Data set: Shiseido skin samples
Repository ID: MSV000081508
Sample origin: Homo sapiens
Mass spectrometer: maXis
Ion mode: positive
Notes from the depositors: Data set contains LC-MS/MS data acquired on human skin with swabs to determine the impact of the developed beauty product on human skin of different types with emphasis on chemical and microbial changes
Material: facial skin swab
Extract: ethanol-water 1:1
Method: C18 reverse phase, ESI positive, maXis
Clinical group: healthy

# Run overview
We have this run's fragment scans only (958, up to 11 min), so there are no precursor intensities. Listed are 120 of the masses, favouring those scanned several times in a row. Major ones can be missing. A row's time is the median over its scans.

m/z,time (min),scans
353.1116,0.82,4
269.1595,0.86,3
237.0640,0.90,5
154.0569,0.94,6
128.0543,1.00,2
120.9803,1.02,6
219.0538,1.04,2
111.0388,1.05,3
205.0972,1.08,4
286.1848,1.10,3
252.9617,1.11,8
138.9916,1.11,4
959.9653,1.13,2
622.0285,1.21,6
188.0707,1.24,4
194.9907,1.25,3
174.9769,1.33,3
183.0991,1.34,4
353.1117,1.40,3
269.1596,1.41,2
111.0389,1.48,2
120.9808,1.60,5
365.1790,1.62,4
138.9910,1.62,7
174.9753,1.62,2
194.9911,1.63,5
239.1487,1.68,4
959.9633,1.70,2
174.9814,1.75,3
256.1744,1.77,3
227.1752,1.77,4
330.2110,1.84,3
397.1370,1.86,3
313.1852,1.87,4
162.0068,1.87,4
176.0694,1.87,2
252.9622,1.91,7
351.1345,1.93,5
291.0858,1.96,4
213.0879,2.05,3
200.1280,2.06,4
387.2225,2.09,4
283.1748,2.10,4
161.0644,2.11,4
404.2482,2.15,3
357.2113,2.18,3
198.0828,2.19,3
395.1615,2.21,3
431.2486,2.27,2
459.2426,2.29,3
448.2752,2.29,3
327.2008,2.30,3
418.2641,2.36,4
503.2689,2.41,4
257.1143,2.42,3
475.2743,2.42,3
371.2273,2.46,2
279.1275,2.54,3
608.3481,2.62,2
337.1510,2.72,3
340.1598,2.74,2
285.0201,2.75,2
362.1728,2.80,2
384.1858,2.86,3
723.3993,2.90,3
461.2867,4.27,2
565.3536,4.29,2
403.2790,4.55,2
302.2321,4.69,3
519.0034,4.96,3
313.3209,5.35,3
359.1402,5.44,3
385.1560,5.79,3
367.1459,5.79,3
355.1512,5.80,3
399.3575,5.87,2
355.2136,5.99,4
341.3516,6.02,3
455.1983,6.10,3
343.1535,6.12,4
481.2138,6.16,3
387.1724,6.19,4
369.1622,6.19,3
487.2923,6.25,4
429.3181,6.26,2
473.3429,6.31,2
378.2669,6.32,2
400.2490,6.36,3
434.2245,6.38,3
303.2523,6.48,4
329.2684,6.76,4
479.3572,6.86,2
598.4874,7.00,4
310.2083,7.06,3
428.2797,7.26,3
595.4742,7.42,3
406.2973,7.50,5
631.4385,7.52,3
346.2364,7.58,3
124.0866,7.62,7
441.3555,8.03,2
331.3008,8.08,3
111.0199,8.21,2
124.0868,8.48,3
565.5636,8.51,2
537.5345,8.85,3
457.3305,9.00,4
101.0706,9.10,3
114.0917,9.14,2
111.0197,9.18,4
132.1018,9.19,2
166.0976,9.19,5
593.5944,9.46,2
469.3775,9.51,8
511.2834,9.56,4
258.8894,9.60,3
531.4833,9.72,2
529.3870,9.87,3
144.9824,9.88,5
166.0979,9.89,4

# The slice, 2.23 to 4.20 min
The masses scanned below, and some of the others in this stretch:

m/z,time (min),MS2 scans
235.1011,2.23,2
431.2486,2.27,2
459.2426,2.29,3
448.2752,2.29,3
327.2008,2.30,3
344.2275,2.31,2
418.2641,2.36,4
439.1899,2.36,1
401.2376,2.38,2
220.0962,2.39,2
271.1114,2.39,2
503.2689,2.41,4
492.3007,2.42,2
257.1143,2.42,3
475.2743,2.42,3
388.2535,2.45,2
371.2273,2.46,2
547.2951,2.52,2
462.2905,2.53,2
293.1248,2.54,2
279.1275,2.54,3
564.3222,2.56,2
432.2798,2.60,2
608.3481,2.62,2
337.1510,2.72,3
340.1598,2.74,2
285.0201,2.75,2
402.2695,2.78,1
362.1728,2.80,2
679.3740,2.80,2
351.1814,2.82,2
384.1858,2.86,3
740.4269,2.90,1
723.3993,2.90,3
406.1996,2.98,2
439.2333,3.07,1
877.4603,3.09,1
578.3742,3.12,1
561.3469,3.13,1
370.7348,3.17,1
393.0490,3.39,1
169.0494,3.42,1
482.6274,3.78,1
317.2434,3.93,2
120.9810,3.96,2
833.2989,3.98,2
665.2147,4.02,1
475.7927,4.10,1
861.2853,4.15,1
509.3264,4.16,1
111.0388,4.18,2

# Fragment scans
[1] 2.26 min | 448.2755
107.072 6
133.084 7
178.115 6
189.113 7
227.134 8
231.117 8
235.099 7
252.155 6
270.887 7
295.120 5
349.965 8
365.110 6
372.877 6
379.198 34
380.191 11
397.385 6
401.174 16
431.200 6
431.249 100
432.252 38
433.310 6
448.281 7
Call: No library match. Tentative formulas, best first: C22H42NO6S+ 0.10. Neutral losses: NH3 to 431.249.

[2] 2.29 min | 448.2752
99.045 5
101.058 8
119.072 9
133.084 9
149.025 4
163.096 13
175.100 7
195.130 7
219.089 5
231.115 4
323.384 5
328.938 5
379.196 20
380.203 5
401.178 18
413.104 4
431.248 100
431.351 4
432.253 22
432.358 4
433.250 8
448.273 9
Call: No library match. Tentative formulas, best first: C22H42NO6S+ 0.10. Neutral losses: NH3 to 431.248.

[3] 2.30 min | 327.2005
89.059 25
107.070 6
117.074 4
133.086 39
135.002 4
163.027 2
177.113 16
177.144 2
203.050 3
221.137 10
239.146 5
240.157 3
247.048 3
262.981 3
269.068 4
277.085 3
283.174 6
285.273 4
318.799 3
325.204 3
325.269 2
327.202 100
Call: Tentatively heptaethylene glycol, OCCOCCOCCOCCOCCOCCOCCO (C14H30O8, [M+H]+). This scan alone may not settle the call. (p = 0.57).
Peak formulas, by exact mass: 89.059 = C4H9O2+; 107.070 = C4H11O3+; 133.086 = C6H13O3+; 177.113 = C8H17O4+; 221.137 = C10H21O5+; 283.174 = C12H27O7+; 327.202 = C14H31O8+ (precursor)
Chance of each structure for C14H30O8 [M+H]+: heptaethylene glycol, OCCOCCOCCOCCOCCOCCOCCO, p=57%; CCOC(O)COCCOCCOCCOCCOCCO, p=4%; something else, p=39%

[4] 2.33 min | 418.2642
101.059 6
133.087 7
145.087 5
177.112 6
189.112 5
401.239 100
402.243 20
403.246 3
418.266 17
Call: Ion C17H40NO10+, likely [M+NH4]+ of C17H36O10; structure open. (p = 0.86). Likely class: Glycerolipids.
Peak formulas, by exact mass: 101.059 = C5H9O2+; 133.087 = C6H13O3+; 145.087 = C7H13O3+; 177.112 = C8H17O4+; 189.112 = C9H17O4+; 401.239 = C17H37O10+; 418.266 = C17H40NO10+ (precursor)
Chance of each structure for C17H36O10 [M+NH4]+: OCCOCCOCCOCCOCC(O)COCCOCCOCCO (in silico), p=6%; OCCOCCOCCOCCOCCOCC(O)COCCOCCO (in silico), p=5%; something else, p=89%

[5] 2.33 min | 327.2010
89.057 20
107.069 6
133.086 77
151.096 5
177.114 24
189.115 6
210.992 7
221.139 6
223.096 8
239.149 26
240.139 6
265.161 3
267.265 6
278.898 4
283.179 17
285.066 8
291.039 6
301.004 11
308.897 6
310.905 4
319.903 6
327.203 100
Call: [M+H]+ of C14H30O8, probably heptaethylene glycol, OCCOCCOCCOCCOCCOCCOCCO. (p = 0.74). Likely class: Organooxygen compounds. This scan alone may not settle the call.
Peak formulas, by exact mass: 107.069 = C4H11O3+ from *OCCOCCO; 133.086 = C6H13O3+ from *CCOCCOCCO; 151.096 = C6H15O4+ from *OCCOCCOCCO; 177.114 = C8H17O4+ from *CCOCCOCCOCCO; 221.139 = C10H21O5+ from *CCOCCOCCOCCOCCO; 239.149 = C10H23O6+ from *OCCOCCOCCOCCOCCO; 327.203 = C14H31O8+ (precursor)
Chance of each structure for C14H30O8 [M+H]+: heptaethylene glycol, OCCOCCOCCOCCOCCOCCOCCO, p=74%; something else, p=26%

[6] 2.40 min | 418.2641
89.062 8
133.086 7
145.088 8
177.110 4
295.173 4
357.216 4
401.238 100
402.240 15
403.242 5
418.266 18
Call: Ion C17H40NO10+, likely [M+NH4]+ of C17H36O10; structure open. (p = 0.85). Likely class: Glycerolipids.
Peak formulas, by exact mass: 89.062 = C4H9O2+; 133.086 = C6H13O3+; 177.110 = C8H17O4+; 357.216 = C15H33O9+; 401.238 = C17H37O10+; 418.266 = C17H40NO10+ (precursor)
Chance of each structure for C17H36O10 [M+NH4]+: OCCOCCOCCOCCOCC(O)COCCOCCOCCO (in silico), p=6%; OCCOCCOCCOCCOCCOCC(O)COCCOCCO (in silico), p=5%; something else, p=89%

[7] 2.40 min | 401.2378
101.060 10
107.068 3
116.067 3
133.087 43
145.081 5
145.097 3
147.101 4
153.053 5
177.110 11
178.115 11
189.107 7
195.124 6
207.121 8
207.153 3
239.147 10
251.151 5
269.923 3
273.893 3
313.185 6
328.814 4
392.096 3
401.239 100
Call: Elutes with scan 4, and together they fit one molecule, C17H36O10, as [M+NH4]+ there and [M+H]+ here. The ion is then C17H37O10+.
Peak formulas, by exact mass: 101.060 = C5H9O2+; 133.087 = C6H13O3+; 147.101 = C7H15O3+; 153.053 = C8H9O3+; 195.124 = C8H19O5+; 207.121 = C9H19O5+; 239.147 = C10H23O6+; 251.151 = C11H23O6+; 313.185 = C13H29O8+; 401.239 = C17H37O10+ (precursor)

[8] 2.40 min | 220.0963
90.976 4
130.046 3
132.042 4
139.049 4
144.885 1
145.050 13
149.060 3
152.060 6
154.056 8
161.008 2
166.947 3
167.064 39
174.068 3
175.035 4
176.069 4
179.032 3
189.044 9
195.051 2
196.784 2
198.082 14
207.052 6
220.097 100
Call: Ion formula probably C12H14NO3+. This scan alone may not settle the call.

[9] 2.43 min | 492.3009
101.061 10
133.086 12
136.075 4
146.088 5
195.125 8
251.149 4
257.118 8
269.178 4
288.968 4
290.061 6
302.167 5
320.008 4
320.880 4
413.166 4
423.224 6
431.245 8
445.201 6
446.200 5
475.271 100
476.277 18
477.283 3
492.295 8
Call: Ion formula probably C20H46NO12+. (p = 0.68).
Peak formulas, by exact mass: 101.061 = C5H9O2+; 133.086 = C6H13O3+; 257.118 = C16H17O3+; 431.245 = C18H39O11+; 475.271 = C20H43O12+
Chance of each structure for C20H42O12 [M+NH4]+: OCC(O)COCCOCCOCCOCCOCCOCCOCCOCC(O)CO (in silico), p=5%; OCCOCCOCCOCC(O)COCCOCC(O)COCCOCCOCCO (in silico), p=3%; OCCOCC(COCCOCCOCCOCC(COCCO)OCCO)OCCO (in silico), p=3%; something else, p=89%

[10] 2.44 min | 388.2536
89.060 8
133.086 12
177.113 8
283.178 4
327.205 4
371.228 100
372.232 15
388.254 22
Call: [M+NH4]+ of C16H34O9, probably Octaethylene glycol, OCCOCCOCCOCCOCCOCCOCCOCCO. (p = 0.89).
Peak formulas, by exact mass: 89.060 = C4H9O2+ from *CCOCCO; 133.086 = C6H13O3+ from *CCOCCOCCO; 177.113 = C8H17O4+ from *CCOCCOCCOCCO; 371.228 = C16H35O9+; 388.254 = C16H38NO9+ (precursor)
Chance of each structure for C16H34O9 [M+NH4]+: Octaethylene glycol, OCCOCCOCCOCCOCCOCCOCCOCCO, p=89%; something else, p=11%

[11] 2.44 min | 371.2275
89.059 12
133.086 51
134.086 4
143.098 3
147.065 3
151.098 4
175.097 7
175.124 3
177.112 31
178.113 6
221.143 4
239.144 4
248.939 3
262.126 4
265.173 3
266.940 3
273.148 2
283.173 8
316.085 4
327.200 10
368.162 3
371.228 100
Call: Appears at about the same time as scan 10, and together they fit one molecule, C16H34O9, as [M+NH4]+ there and [M+H]+ here. [M+H]+ of C16H34O9, probably Octaethylene glycol, OCCOCCOCCOCCOCCOCCOCCOCCO. (p = 0.82).
Peak formulas, by exact mass: 89.059 = C4H9O2+ from *CCOCCO; 133.086 = C6H13O3+ from *CCOCCOCCO; 147.065 = C6H11O4+; 151.098 = C6H15O4+ from *OCCOCCOCCO; 175.097 = C8H15O4+; 177.112 = C8H17O4+ from *CCOCCOCCOCCO; 283.173 = C12H27O7+ from *OCCOCCOCCOCCOCCOCCO; 327.200 = C14H31O8+; 371.228 = C16H35O9+ (precursor)
Chance of each structure for C16H34O9 [M+H]+: Octaethylene glycol, OCCOCCOCCOCCOCCOCCOCCOCCO, p=82%; something else, p=18%

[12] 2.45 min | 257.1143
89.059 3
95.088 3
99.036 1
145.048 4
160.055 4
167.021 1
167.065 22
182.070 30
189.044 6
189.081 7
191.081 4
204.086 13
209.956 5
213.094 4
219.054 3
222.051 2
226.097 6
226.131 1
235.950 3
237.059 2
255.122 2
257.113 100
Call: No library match. Tentative formulas, best first: C11H17N2O5+ 0.15. By mass alone: 89.059 C4H9O2+.

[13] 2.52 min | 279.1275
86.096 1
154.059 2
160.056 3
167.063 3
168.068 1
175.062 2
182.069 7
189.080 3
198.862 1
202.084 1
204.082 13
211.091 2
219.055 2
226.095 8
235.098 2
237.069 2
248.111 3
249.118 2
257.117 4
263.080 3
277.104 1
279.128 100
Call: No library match. Formula: undetermined. Neutral losses: CH2O to 249.118. By mass alone: 86.096 C5H12N+.

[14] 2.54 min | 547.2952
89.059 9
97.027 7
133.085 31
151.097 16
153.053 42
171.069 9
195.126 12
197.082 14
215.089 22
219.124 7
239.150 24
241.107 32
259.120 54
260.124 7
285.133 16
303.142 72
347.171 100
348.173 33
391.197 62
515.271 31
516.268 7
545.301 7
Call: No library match. Formula: undetermined. Neutral losses: CH4O to 515.271. By mass alone: 89.059 C4H9O2+.

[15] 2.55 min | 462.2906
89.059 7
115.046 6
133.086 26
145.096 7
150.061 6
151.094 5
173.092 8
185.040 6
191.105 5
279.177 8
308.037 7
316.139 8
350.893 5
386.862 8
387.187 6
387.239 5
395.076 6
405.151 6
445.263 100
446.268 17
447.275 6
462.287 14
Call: Ion C19H44NO11+, likely [M+NH4]+ of C19H40O11; structure open. (p = 0.91). Likely class: Glycerolipids. This scan alone may not settle the call.
Peak formulas, by exact mass: 89.059 = C4H9O2+; 133.086 = C6H13O3+; 191.105 = C12H15O2+; 445.263 = C19H41O11+; 462.287 = C19H44NO11+ (precursor)

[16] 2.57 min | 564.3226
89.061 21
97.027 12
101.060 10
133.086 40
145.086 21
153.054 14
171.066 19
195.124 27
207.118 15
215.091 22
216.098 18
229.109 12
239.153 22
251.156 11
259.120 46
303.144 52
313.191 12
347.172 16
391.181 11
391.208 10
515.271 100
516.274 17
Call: Ion formula probably C23H50NO14+. (p = 0.58).
Peak formulas, by exact mass: 89.061 = C4H9O2+; 97.027 = C5H5O2+; 101.060 = C5H9O2+; 133.086 = C6H13O3+; 145.086 = C7H13O3+; 153.054 = C8H9O3+; 171.066 = C8H11O4+; 195.124 = C8H19O5+; 207.118 = C16H15+; 215.091 = C10H15O5+; 229.109 = C11H17O5+; 259.120 = C12H19O6+; 303.144 = C14H23O7+; 391.181 = C14H31O12+; 515.271 = C22H43O13+

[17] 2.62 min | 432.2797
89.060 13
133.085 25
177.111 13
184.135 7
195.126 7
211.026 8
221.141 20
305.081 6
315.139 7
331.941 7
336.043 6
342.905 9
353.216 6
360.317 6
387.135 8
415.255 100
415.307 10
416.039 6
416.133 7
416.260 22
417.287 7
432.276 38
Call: Ion formula probably C18H42NO10+. This scan alone may not settle the call. (p = 0.84).
Peak formulas, by exact mass: 89.060 = C4H9O2+; 133.085 = C6H13O3+; 177.111 = C8H17O4+; 184.135 = C10H18NO2+; 353.216 = C16H33O8+; 415.255 = C18H39O10+; 432.276 = C18H42NO10+ (precursor)

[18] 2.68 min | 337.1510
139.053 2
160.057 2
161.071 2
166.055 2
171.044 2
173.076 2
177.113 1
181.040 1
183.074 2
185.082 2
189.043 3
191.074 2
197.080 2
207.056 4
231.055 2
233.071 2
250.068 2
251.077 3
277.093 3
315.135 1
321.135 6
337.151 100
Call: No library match. Tentative formulas, best first: C15H21N4O5+ 0.10.

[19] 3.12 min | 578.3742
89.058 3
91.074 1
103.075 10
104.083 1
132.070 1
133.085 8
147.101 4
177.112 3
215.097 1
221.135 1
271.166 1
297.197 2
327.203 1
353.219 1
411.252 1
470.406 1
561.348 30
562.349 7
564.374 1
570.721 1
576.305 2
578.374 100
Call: Ion C25H56NO13+, likely [M+NH4]+ of C25H52O13; structure open. (p = 0.93). Likely class: Organooxygen compounds.
Peak formulas, by exact mass: 89.058 = C4H9O2+; 103.075 = C5H11O2+; 133.085 = C6H13O3+; 147.101 = C7H15O3+; 177.112 = C8H17O4+; 221.135 = C17H17+; 327.203 = C14H31O8+; 561.348 = C25H53O13+; 578.374 = C25H56NO13+ (precursor)
Chance of each structure for C25H52O13 [M+NH4]+: COCCOCCOCCOCCOCCOCCOCCOCCOCCOCCOCCOCCO, p=53%; something else, p=47%

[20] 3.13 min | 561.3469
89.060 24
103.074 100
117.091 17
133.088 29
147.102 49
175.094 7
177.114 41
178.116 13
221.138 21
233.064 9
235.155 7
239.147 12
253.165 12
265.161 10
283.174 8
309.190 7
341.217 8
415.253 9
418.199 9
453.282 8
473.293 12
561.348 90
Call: Appears at about the same time as scan 19, and the two masses fit one molecule, C25H52O13, as [M+NH4]+ there and [M+H]+ here. The ion is then C25H53O13+.
Peak formulas, by exact mass: 89.060 = C4H9O2+; 103.074 = C5H11O2+; 117.091 = C6H13O2+; 147.102 = C7H15O3+; 177.114 = C8H17O4+; 221.138 = C10H21O5+; 233.064 = C9H13O7+; 235.155 = C11H23O5+; 239.147 = C10H23O6+; 253.165 = C11H25O6+; 265.161 = C19H21O+; 283.174 = C12H27O7+; 309.190 = C14H29O7+; 341.217 = C15H33O8+; 415.253 = C18H39O10+; 473.293 = C21H45O11+; 561.348 = C25H53O13+ (precursor)

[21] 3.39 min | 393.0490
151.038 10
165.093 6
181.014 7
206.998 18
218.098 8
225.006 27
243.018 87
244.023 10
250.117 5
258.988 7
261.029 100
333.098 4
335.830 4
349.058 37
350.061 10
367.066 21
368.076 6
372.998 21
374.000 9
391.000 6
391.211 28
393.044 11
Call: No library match. Tentative formulas, best first: C14H17O11S+ 0.20. Neutral losses: CO2 to 349.058.

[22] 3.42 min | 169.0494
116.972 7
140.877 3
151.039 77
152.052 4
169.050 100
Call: Ion C8H9O4+, likely [M+H]+ of C8H8O4; structure open. (p = 0.92).
Peak formulas, by exact mass: 151.039 = C8H7O3+; 169.050 = C8H9O4+ (precursor)
Chance of each structure for C8H8O4 [M+H]+: 3-Methoxysalicylic acid, COc1cccc(C(=O)O)c1O, p=36%; something else, p=64%

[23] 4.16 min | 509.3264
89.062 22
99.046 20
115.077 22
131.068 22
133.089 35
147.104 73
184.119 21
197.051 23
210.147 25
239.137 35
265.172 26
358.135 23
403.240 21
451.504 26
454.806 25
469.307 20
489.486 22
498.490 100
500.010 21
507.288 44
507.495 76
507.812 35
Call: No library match. Formula: undetermined. By mass alone: 99.046 C5H7O2+.

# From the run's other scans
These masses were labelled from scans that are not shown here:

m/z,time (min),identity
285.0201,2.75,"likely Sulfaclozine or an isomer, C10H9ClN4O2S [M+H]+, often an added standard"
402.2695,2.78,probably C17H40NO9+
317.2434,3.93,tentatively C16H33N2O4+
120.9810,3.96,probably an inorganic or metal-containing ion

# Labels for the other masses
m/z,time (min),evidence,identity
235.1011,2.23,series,"probably a PEG-type polymer or detergent, in a series with steps of C2H4O"
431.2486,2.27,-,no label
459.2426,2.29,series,"probably a PEG-type polymer or detergent, in a series with steps of C2H4O"
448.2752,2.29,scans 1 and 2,no label
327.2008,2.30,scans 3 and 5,"likely heptaethylene glycol, C14H30O8 [M+H]+, usually a lab contaminant"
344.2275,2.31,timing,"probably [M+NH4]+ of the molecule that gives 327.2008 (likely heptaethylene glycol), usually a lab contaminant"
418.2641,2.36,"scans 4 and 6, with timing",probably [M+NH4]+ of the molecule that gives 401.2376 (C17H36O10)
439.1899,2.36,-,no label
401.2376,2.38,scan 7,probably C17H36O10 [M+H]+
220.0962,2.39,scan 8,"tentatively C12H14NO3+, in a PEG-type series, so probably a contaminant"
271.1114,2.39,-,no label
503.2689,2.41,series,"probably a PEG-type polymer or detergent, in a series with steps of C2H4O"
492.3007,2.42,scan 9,tentatively C20H46NO12+
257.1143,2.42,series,"probably a PEG-type polymer or detergent, in a series with steps of C2H4O"
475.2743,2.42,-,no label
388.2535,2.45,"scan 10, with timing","probably [M+NH4]+ of the molecule that gives 371.2273 (likely Octaethylene glycol), usually a lab contaminant"
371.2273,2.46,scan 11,"likely Octaethylene glycol, C16H34O9 [M+H]+, usually a lab contaminant"
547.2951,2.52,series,"probably a PEG-type polymer or detergent, in a series with steps of C2H4O"
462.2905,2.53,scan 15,probably C19H40O11 [M+NH4]+
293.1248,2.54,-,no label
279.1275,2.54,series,"probably a PEG-type polymer or detergent, in a series with steps of C2H4O"
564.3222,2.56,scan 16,"tentatively C23H50NO14+, in a PEG-type series, so probably a contaminant"
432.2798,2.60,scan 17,"tentatively C18H42NO10+, in a PEG-type series, so probably a contaminant"
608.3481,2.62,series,"probably a PEG-type polymer or detergent, in a series with steps of C2H4O"
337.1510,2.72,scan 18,no label
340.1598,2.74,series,"probably a PEG-type polymer or detergent, in a series with steps of C2H4O"
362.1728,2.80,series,"probably a PEG-type polymer or detergent, in a series with steps of C2H4O"
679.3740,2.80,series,"probably a PEG-type polymer or detergent, in a series with steps of C2H4O"
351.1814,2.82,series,"probably a PEG-type polymer or detergent, in a series with steps of C2H4O"
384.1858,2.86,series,"probably a PEG-type polymer or detergent, in a series with steps of C2H4O"
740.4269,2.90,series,"probably a PEG-type polymer or detergent, in a series with steps of C2H4O"
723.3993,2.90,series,"probably a PEG-type polymer or detergent, in a series with steps of C2H4O"
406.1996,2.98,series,"probably a PEG-type polymer or detergent, in a series with steps of C2H4O"
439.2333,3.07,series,"probably a PEG-type polymer or detergent, in a series with steps of C2H4O"
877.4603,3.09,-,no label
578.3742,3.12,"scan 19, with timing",probably [M+NH4]+ of the molecule that gives 561.3469 (C25H52O13)
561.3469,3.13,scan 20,probably C25H52O13 [M+H]+
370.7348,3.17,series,"probably a PEG-type polymer or detergent, in a series with steps of C2H4O"
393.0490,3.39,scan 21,no label
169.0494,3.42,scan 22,probably C8H8O4 [M+H]+
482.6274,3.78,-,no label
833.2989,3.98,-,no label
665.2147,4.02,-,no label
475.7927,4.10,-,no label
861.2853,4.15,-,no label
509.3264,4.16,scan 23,no label
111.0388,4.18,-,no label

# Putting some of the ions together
- At 2.30 min, 2 masses probably come from one molecule, likely heptaethylene glycol (C14H30O8), usually a lab contaminant: 327.2008 [M+H]+ and 344.2275 [M+NH4]+.
- At 2.38 min, 2 masses probably come from one molecule, C17H36O10: 401.2376 [M+H]+ and 418.2641 [M+NH4]+.
- At 2.46 min, 2 masses probably come from one molecule, likely Octaethylene glycol (C16H34O9), usually a lab contaminant: 371.2273 [M+H]+ and 388.2535 [M+NH4]+.
- At 3.13 min, 2 masses probably come from one molecule, C25H52O13: 561.3469 [M+H]+ and 578.3742 [M+NH4]+.